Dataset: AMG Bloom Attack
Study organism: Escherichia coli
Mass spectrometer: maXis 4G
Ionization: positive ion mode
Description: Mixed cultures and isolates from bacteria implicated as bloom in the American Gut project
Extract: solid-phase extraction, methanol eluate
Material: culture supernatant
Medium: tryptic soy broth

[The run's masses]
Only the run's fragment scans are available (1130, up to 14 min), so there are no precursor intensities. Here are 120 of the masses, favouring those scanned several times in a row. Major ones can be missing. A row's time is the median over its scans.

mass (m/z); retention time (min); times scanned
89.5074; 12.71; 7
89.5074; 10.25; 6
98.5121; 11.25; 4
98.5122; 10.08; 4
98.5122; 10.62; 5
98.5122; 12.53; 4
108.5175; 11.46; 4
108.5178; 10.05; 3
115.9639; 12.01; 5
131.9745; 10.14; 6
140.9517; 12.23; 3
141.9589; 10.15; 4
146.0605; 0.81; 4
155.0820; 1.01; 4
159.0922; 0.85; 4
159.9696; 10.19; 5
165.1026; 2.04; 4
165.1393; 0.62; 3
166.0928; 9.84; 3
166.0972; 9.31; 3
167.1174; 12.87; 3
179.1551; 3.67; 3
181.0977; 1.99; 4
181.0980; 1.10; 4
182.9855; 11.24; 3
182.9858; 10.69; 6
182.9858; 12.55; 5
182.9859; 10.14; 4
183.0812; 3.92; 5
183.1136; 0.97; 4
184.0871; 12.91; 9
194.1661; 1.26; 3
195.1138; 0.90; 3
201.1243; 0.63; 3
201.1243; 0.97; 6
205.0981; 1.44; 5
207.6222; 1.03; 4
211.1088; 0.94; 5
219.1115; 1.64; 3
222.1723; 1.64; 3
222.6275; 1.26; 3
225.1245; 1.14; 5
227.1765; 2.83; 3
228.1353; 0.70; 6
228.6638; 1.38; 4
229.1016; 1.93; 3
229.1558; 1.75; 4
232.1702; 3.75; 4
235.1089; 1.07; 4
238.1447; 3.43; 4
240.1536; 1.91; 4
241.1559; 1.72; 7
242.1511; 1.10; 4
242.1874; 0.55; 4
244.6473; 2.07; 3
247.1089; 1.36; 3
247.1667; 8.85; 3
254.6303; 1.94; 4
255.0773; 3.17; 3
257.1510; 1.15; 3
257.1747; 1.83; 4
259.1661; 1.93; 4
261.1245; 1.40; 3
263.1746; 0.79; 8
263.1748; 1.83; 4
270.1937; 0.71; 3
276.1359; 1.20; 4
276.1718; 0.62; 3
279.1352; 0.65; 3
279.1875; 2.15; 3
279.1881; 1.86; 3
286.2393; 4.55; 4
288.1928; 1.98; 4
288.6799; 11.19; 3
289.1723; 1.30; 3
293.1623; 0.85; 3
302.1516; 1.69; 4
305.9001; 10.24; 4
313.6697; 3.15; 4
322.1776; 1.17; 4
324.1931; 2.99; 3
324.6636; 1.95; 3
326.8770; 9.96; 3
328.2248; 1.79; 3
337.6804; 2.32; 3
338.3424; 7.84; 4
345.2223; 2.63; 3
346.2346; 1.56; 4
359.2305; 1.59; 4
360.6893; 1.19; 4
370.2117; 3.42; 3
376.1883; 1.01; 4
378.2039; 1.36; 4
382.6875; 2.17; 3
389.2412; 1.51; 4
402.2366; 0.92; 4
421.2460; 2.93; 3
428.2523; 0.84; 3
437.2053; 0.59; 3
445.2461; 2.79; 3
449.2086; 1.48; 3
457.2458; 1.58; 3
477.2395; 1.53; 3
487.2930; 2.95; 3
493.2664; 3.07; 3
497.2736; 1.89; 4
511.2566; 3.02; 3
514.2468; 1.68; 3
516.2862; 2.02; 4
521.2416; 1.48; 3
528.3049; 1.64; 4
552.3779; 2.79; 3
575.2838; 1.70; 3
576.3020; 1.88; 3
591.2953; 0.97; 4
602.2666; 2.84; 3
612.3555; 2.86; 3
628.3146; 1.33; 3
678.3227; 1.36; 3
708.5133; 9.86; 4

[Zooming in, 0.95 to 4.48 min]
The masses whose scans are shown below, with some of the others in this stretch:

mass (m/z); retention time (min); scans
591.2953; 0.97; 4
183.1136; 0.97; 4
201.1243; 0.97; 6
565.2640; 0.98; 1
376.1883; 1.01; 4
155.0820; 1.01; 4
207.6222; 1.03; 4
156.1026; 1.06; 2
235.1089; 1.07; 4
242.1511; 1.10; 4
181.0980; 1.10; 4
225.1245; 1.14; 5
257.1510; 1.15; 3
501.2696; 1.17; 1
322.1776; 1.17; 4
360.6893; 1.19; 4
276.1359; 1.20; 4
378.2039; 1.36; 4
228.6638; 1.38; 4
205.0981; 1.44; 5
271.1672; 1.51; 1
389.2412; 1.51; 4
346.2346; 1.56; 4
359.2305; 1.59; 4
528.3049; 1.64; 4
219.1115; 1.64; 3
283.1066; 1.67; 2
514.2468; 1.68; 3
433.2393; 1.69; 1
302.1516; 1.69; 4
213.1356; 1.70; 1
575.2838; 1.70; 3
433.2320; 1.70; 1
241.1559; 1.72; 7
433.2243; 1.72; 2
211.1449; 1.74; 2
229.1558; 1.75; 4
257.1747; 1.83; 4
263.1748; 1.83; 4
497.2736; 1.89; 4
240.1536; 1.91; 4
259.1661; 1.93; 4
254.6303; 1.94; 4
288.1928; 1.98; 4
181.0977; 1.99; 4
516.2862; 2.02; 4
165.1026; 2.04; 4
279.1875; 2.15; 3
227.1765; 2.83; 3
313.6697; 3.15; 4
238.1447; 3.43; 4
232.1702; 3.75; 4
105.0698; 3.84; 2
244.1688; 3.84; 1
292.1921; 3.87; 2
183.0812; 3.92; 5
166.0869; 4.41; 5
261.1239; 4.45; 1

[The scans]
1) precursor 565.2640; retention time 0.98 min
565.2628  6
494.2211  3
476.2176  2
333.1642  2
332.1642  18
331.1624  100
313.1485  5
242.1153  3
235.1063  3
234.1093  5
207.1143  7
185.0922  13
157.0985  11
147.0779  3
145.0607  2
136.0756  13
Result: Likely formula C25H36N6O9 ([M+H]+, ion C25H37N6O9+). Likely class: Polypeptides.
Candidates for C25H36N6O9 [M+H]+, with the chance of each:
- CC(N)C(=O)NC(Cc1ccc(O)cc1)C(=O)N1CCCC1C(=O)NC(CO)C(=O)NCC(=O)NC(C)C(=O)O (in silico) 10%
- CC(NC(=O)CNC(=O)C(CO)NC(=O)C1CCCN1C(=O)C(C)NC(=O)C(N)Cc1ccc(O)cc1)C(=O)O (in silico) 3%
- something else 87%
Assigned peaks:
- m/z 565.2628 C25H37N6O9+ (precursor)
- m/z 234.1093 C8H16N3O5+
- m/z 207.1143 C11H15N2O2+
- m/z 185.0922 C8H13N2O3+
- m/z 157.0985 C7H13N2O2+
- m/z 136.0756 C8H10NO+

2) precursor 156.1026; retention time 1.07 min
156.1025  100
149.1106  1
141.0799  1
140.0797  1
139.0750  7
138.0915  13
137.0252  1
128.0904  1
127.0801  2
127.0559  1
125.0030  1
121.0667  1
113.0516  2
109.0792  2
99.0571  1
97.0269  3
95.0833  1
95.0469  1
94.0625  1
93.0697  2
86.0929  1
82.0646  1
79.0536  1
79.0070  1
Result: The ion is C8H14NO2+.
Assigned peaks:
- m/z 156.1025 C8H14NO2+ (precursor)
- m/z 139.0750 C8H11O2+
- m/z 138.0915 C8H12NO+
- m/z 97.0269 C5H5O2+
- m/z 93.0697 C7H9+
- m/z 82.0646 C5H8N+
- m/z 79.0536 C6H7+

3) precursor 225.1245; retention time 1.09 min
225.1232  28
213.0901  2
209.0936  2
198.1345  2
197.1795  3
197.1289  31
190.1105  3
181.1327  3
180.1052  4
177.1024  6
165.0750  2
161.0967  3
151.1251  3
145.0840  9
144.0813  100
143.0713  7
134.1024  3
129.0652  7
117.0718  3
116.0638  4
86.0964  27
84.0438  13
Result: The ion is C11H17N2O3+.
Candidates for C11H18N2O4 [M+H-H2O]+, with the chance of each:
- Pyroglutamylleucine, CC(C)CC(NC(=O)C1CCC(=O)N1)C(=O)O 17%
- CC(C)CC1NC(=O)C(CCC(=O)O)NC1=O 6%
- 3-(5-butan-2-yl-3,6-dioxopiperazin-2-yl)propanoic acid, CCC(C)C1NC(=O)C(CCC(=O)O)NC1=O 4%
- something else 73%
Assigned peaks:
- m/z 225.1232 C11H17N2O3+ (precursor)
- m/z 197.1289 C10H17N2O2+
- m/z 177.1024 C10H13N2O+
- m/z 144.0813 C10H10N+
- m/z 143.0713 C7H11O3+
- m/z 129.0652 C5H9N2O2+
- m/z 86.0964 C5H12N+
- m/z 84.0438 C4H6NO+

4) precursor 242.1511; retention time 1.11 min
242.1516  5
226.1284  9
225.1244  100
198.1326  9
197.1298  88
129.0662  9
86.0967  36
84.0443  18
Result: Tentatively CC(C)CC1NC(=O)C(CCC(N)=O)NC1=O or a related isomer (C11H19N3O3, [M+H]+). Likely class: Carboxylic acids and derivatives.
Assigned peaks:
- m/z 242.1516 C11H20N3O3+ (precursor)
- m/z 225.1244 C11H17N2O3+
- m/z 197.1298 C10H17N2O2+
- m/z 129.0662 C5H9N2O2+
- m/z 86.0967 C5H12N+
- m/z 84.0443 C4H6NO+

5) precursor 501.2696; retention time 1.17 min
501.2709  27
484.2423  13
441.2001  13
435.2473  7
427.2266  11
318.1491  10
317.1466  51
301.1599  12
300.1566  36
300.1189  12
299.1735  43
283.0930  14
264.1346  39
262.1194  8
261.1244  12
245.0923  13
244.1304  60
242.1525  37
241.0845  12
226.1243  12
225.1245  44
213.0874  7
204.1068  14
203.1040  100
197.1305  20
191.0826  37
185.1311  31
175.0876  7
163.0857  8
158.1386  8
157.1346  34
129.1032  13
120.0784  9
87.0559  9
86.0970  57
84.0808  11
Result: Neutral losses: NH3 to 484.2423. By mass alone: 87.0559 C3H7N2O+, 86.0970 C5H12N+, 84.0808 C5H10N+. Tentative formulas, best first: C26H37N4O6+, score 0.20. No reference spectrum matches.

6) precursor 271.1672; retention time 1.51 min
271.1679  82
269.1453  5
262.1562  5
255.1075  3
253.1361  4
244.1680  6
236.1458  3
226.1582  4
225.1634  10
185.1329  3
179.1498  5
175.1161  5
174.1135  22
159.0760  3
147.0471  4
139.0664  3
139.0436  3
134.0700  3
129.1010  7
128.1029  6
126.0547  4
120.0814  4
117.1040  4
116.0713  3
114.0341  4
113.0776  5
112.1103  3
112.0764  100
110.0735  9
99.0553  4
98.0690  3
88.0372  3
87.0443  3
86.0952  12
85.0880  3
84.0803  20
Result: Likely formula C13H22N2O4 ([M+H]+, ion C13H23N2O4+). A better scan would help confirm this.
Assigned peaks:
- m/z 271.1679 C13H23N2O4+ (precursor)
- m/z 174.1135 C8H16NO3+
- m/z 129.1010 C6H13N2O+
- m/z 126.0547 C6H8NO2+
- m/z 120.0814 C8H10N+
- m/z 117.1040 C5H13N2O+
- m/z 112.0764 C6H10NO+
- m/z 86.0952 C5H12N+
- m/z 84.0803 C5H10N+

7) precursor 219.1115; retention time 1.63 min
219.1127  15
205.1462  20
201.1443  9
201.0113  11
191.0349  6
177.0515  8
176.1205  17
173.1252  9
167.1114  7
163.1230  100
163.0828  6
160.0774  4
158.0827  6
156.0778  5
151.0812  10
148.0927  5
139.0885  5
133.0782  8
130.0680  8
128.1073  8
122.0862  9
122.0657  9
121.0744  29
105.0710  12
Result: Likely formula C12H14N2O2 ([M+H]+, ion C12H15N2O2+). A better scan would help confirm this.
Assigned peaks:
- m/z 219.1127 C12H15N2O2+ (precursor)
- m/z 163.1230 C10H15N2+
- m/z 160.0774 C10H10NO+
- m/z 105.0710 C8H9+

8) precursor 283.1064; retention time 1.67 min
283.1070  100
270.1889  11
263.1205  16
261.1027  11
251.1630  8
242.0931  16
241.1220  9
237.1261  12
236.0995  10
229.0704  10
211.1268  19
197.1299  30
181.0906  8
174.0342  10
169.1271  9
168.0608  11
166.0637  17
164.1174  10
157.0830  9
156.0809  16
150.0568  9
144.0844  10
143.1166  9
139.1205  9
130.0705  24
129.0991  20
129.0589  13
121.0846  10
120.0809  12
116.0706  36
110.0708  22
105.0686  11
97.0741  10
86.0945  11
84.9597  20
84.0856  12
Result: The ion is C14H16N2NaO3+. This ion alone may not settle the call.

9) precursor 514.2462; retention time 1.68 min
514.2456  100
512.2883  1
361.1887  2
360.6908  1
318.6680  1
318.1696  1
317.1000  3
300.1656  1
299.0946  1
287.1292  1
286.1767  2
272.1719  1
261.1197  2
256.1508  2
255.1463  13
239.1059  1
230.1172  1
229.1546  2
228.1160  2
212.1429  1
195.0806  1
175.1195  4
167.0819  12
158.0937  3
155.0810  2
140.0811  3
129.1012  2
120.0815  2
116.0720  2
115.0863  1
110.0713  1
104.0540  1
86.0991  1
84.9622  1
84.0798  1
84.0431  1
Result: Likely formula C21H35N7O6S ([M+H]+, ion C21H36N7O6S+). A better scan would help confirm this.
Assigned peaks:
- m/z 514.2456 C21H36N7O6S+ (precursor)
- m/z 272.1719 C11H22N5O3+
- m/z 229.1546 C11H21N2O3+
- m/z 228.1160 C10H18N3OS+
- m/z 212.1429 C15H18N+
- m/z 175.1195 C6H15N4O2+
- m/z 167.0819 C8H11N2O2+
- m/z 158.0937 C6H12N3O2+
- m/z 155.0810 C7H11N2O2+
- m/z 140.0811 C6H10N3O+
- m/z 120.0815 C8H10N+
- m/z 116.0720 C5H10NO2+
- m/z 115.0863 C5H11N2O+
- m/z 110.0713 C5H8N3+
- m/z 104.0540 C4H10NS+
- m/z 84.0798 C5H10N+

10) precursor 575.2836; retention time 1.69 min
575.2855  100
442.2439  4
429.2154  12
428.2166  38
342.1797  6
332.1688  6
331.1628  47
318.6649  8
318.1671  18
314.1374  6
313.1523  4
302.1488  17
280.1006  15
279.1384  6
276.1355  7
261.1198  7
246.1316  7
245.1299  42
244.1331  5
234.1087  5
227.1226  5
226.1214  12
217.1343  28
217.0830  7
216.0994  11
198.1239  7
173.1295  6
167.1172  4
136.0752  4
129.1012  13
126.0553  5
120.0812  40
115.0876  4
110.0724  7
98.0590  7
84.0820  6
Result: Likely NC(=O)CCC(NC(=O)C1CCCN1C(=O)C1CCCN1C(=O)C(N)Cc1ccccc1)C(=O)NC(CO)C(=O)O or a close isomer (C27H38N6O8, [M+H]+). Likely class: Polypeptides.
Assigned peaks:
- m/z 575.2855 C27H39N6O8+ (precursor)
- m/z 429.2154 C22H29N4O5+
- m/z 276.1355 C14H18N3O3+
- m/z 261.1198 C9H17N4O5+
- m/z 245.1299 C14H17N2O2+
- m/z 244.1331 C15H18NO2+
- m/z 234.1087 C8H16N3O5+
- m/z 217.1343 C13H17N2O+
- m/z 216.0994 C8H14N3O4+
- m/z 198.1239 C9H16N3O2+
- m/z 173.1295 C8H17N2O2+
- m/z 167.1172 C9H15N2O+
- m/z 136.0752 C8H10NO+
- m/z 126.0553 C6H8NO2+
- m/z 120.0812 C8H10N+
- m/z 115.0876 C5H11N2O+
- m/z 110.0724 C5H8N3+
- m/z 84.0820 C5H10N+

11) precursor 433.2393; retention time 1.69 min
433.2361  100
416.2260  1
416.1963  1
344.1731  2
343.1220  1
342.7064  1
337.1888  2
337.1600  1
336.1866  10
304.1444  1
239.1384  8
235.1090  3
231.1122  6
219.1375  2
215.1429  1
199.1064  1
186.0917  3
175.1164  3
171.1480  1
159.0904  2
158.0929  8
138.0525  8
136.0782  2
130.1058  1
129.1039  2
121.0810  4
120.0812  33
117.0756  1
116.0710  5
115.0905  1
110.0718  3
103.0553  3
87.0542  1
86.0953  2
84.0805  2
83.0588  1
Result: By mass alone: 129.1039 C6H13N2O+, 120.0812 C8H10N+, 116.0710 C5H10NO2+, 86.0953 C5H12N+. No formula scored well. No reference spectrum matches.

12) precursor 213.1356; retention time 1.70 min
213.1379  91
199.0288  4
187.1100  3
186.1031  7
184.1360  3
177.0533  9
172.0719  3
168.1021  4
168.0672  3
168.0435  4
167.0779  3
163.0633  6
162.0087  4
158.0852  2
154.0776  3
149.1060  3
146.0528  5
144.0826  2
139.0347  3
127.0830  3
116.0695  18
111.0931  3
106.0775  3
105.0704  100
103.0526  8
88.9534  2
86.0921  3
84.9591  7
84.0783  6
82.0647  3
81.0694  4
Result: By mass alone: 116.0695 C5H10NO2+, 105.0704 C8H9+. No formula scored well. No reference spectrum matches.

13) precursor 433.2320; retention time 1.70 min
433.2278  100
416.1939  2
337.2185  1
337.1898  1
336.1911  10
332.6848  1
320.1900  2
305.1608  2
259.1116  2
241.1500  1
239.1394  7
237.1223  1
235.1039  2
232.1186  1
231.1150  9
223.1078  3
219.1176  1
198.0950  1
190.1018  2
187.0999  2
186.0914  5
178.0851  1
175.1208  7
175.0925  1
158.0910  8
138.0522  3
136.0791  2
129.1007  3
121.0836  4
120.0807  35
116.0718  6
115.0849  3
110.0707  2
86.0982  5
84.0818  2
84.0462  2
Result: By mass alone: 116.0718 C5H10NO2+, 86.0982 C5H12N+. No formula scored well. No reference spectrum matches.

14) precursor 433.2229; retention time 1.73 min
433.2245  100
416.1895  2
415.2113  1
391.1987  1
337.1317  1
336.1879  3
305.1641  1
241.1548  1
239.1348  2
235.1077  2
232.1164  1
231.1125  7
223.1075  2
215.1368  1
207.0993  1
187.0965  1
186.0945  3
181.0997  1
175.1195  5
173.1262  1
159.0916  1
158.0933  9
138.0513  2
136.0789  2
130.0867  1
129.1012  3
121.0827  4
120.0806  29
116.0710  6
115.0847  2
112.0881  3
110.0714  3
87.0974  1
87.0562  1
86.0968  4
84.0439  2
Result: Best ion formula, uncertain: C20H29N6O5+. A better scan would help confirm this.
Candidates for C20H28N6O5 [M+H]+, with the chance of each:
- PyroGlu-Phe-Arg, NC(N)=NCCCC(NC(=O)C(Cc1ccccc1)NC(=O)C1CCC(=O)N1)C(=O)O 24%
- something else 76%
Assigned peaks:
- m/z 433.2245 C20H29N6O5+ (precursor)
- m/z 416.1895 C20H26N5O5+
- m/z 391.1987 C19H27N4O5+
- m/z 239.1348 C7H19N4O5+
- m/z 235.1077 C12H15N2O3+
- m/z 231.1125 C13H15N2O2+
- m/z 223.1075 C11H15N2O3+
- m/z 181.0997 C14H13+
- m/z 175.1195 C6H15N4O2+
- m/z 158.0933 C6H12N3O2+
- m/z 120.0806 C8H10N+
- m/z 116.0710 C5H10NO2+
- m/z 112.0881 C5H10N3+
- m/z 110.0714 C5H8N3+
- m/z 86.0968 C5H12N+
- m/z 84.0439 C4H6NO+

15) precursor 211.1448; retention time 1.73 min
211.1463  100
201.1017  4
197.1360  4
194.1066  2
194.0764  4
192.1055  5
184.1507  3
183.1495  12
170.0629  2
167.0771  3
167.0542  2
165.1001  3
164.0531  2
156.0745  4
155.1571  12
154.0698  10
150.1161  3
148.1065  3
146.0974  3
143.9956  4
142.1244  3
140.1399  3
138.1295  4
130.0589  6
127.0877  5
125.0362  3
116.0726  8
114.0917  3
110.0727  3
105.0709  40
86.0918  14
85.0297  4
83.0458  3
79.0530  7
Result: Best ion formula, uncertain: C11H19N2O2+.
Candidates for C11H18N2O2 [M+H]+, with the chance of each:
- Cyclo(proline-leucine), CC(C)CC1NC(=O)C2CCCN2C1=O 10%
- something else 90%
Assigned peaks:
- m/z 211.1463 C11H19N2O2+ (precursor)
- m/z 183.1495 C10H19N2O+
- m/z 146.0974 C10H12N+
- m/z 142.1244 C8H16NO+
- m/z 138.1295 C9H16N+
- m/z 127.0877 C6H11N2O+
- m/z 125.0362 C5H5N2O2+
- m/z 114.0917 C6H12NO+
- m/z 105.0709 C8H9+
- m/z 85.0297 C4H5O2+
- m/z 79.0530 C6H7+

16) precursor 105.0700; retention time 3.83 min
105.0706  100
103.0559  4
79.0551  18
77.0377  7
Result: The ion is C8H9+.
Candidates for C8H10O [M+H-H2O]+, with the chance of each:
- 1-Phenylethanol, CC(O)c1ccccc1 11%
- 1-ethenylcyclohexa-2,4-dien-1-ol, C=CC1(O)C=CC=CC1 11%
- 4-Methylbenzyl alcohol, Cc1ccc(CO)cc1 7%
- 2-Methylbenzyl alcohol, Cc1ccccc1CO 5%
- something else 66%
Assigned peaks:
- m/z 105.0706 C8H9+ (precursor)
- m/z 79.0551 C6H7+
- m/z 77.0377 C6H5+

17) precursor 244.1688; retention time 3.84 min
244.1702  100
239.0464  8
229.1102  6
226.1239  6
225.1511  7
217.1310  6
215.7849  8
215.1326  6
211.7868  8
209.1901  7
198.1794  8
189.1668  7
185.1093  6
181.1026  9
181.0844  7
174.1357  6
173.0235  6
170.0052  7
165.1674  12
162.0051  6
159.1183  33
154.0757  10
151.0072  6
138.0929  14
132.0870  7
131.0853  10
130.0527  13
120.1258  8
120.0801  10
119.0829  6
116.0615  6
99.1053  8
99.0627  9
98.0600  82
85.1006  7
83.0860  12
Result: Best ion formula, uncertain: C16H22NO+.
Assigned peaks:
- m/z 244.1702 C16H22NO+ (precursor)
- m/z 181.1026 C14H13+
- m/z 159.1183 C12H15+
- m/z 138.0929 C8H12NO+
- m/z 131.0853 C10H11+
- m/z 120.0801 C8H10N+
- m/z 98.0600 C5H8NO+
- m/z 85.1006 C6H13+
- m/z 83.0860 C6H11+

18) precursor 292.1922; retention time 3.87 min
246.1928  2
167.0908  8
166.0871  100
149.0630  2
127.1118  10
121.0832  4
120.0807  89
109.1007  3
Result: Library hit: Phe-C8:0; C17H25NO3; [M+H]+; CCCCCCCC(=O)NC(Cc1ccccc1)C(=O)O.
Assigned peaks:
- m/z 166.0871 C9H12NO2+ (piece *NC(Cc1ccccc1)C(=O)O)
- m/z 127.1118 C8H15O+ (piece *C(=O)CCCCCCC)
- m/z 120.0807 C8H10N+ phenylalanine immonium
- m/z 109.1007 C8H13+

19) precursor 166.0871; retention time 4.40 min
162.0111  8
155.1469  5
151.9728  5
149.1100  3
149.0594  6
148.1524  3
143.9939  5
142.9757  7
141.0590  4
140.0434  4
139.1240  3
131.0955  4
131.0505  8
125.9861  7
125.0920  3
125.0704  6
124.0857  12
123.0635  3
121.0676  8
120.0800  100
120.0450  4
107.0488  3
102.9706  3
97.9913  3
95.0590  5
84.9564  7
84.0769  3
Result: Likely formula C9H11NO2 ([M+H]+, ion C9H12NO2+).
Candidates, with the chance of each:
- Phenylalanine, NC(Cc1ccccc1)C(=O)O as [M+H]+ 18%
- Cinnamic acid, O=C(O)C=Cc1ccccc1 as [M+NH4]+ 4%
- something else 78%
Assigned peaks:
- m/z 149.0594 C9H9O2+
- m/z 131.0505 C9H7O+
- m/z 120.0800 C8H10N+

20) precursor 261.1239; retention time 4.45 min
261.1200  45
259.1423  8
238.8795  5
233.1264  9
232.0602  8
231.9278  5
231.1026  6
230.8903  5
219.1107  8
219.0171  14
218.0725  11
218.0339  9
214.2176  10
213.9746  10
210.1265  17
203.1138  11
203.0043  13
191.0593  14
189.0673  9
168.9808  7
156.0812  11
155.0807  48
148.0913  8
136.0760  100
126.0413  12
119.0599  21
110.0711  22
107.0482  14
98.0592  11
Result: Likely formula C14H16N2O3 ([M+H]+, ion C14H17N2O3+).
Candidates for C14H16N2O3 [M+H]+, with the chance of each:
- cyclo(tyrosyl-prolyl), O=C1NC(Cc2ccc(O)cc2)C(=O)N2CCCC12 37%
- something else 63%
Assigned peaks:
- m/z 233.1264 C13H17N2O2+
- m/z 191.0593 C13H7N2+
- m/z 189.0673 C10H9N2O2+
- m/z 155.0807 C7H11N2O2+
- m/z 136.0760 C8H10NO+
- m/z 119.0599 C7H7N2+
- m/z 107.0482 C7H7O+
- m/z 98.0592 C5H8NO+

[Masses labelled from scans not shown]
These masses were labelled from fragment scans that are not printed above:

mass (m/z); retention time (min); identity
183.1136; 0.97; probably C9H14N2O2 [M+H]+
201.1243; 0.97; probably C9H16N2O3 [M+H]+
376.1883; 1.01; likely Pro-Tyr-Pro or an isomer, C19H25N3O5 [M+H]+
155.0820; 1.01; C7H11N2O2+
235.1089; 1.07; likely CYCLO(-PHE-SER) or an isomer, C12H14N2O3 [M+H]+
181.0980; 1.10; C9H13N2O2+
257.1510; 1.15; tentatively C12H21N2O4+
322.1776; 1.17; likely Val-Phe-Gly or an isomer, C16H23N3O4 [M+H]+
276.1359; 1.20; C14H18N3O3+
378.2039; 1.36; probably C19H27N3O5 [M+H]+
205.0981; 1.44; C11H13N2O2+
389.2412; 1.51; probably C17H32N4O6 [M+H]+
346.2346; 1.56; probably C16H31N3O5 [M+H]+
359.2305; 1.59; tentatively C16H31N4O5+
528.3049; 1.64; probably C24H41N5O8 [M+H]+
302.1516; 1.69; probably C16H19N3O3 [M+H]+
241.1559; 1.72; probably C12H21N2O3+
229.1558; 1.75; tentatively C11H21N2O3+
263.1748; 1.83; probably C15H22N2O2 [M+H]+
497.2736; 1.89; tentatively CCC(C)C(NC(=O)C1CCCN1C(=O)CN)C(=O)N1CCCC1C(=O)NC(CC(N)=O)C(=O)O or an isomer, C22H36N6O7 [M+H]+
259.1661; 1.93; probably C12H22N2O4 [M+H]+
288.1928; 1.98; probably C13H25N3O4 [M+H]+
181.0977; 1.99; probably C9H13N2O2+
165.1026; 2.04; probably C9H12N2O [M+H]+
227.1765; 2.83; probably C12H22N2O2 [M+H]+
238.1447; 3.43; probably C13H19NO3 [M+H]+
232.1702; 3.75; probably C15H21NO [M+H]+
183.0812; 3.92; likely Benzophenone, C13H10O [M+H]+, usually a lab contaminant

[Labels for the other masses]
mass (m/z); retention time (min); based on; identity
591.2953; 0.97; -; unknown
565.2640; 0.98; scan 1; probably C25H36N6O9 [M+H]+
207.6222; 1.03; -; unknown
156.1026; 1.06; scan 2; C8H14NO2+
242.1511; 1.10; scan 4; tentatively CC(C)CC1NC(=O)C(CCC(N)=O)NC1=O or an isomer, C11H19N3O3 [M+H]+
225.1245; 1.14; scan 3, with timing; probably [M+H-NH3]+ of the molecule that gives 242.1511 (tentatively CC(C)CC1NC(=O)C(CCC(N)=O)NC1=O or an isomer)
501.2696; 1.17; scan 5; unknown
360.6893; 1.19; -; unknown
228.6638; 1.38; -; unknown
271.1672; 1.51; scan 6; probably C13H22N2O4 [M+H]+
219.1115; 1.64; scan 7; probably C12H14N2O2 [M+H]+
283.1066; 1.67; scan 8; probably C14H16N2NaO3+
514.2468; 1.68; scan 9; probably C21H35N7O6S [M+H]+
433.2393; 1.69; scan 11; unknown
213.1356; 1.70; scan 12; unknown
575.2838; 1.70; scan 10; likely NC(=O)CCC(NC(=O)C1CCCN1C(=O)C1CCCN1C(=O)C(N)Cc1ccccc1)C(=O)NC(CO)C(=O)O or an isomer, C27H38N6O8 [M+H]+
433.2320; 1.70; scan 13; unknown
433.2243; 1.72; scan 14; tentatively C20H29N6O5+
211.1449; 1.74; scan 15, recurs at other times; tentatively C11H19N2O2+ (perhaps background, or a peak's tail)
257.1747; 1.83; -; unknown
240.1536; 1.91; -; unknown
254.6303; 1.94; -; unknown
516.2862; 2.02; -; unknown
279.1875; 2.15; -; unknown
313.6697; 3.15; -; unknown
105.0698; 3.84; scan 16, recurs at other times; C8H9+ (perhaps background, or a peak's tail)
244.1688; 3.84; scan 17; tentatively C16H22NO+
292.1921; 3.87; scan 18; putatively Phe-C8:0, C17H25NO3 [M+H]+
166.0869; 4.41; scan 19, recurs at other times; probably C9H11NO2 [M+H]+ (perhaps background, or a peak's tail)
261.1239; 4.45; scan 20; probably C14H16N2O3 [M+H]+

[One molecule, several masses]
- At 1.10 min, 2 masses probably come from one molecule, tentatively CC(C)CC1NC(=O)C(CCC(N)=O)NC1=O or an isomer (C11H19N3O3): 242.1511 [M+H]+ and 225.1245 [M+H-NH3]+.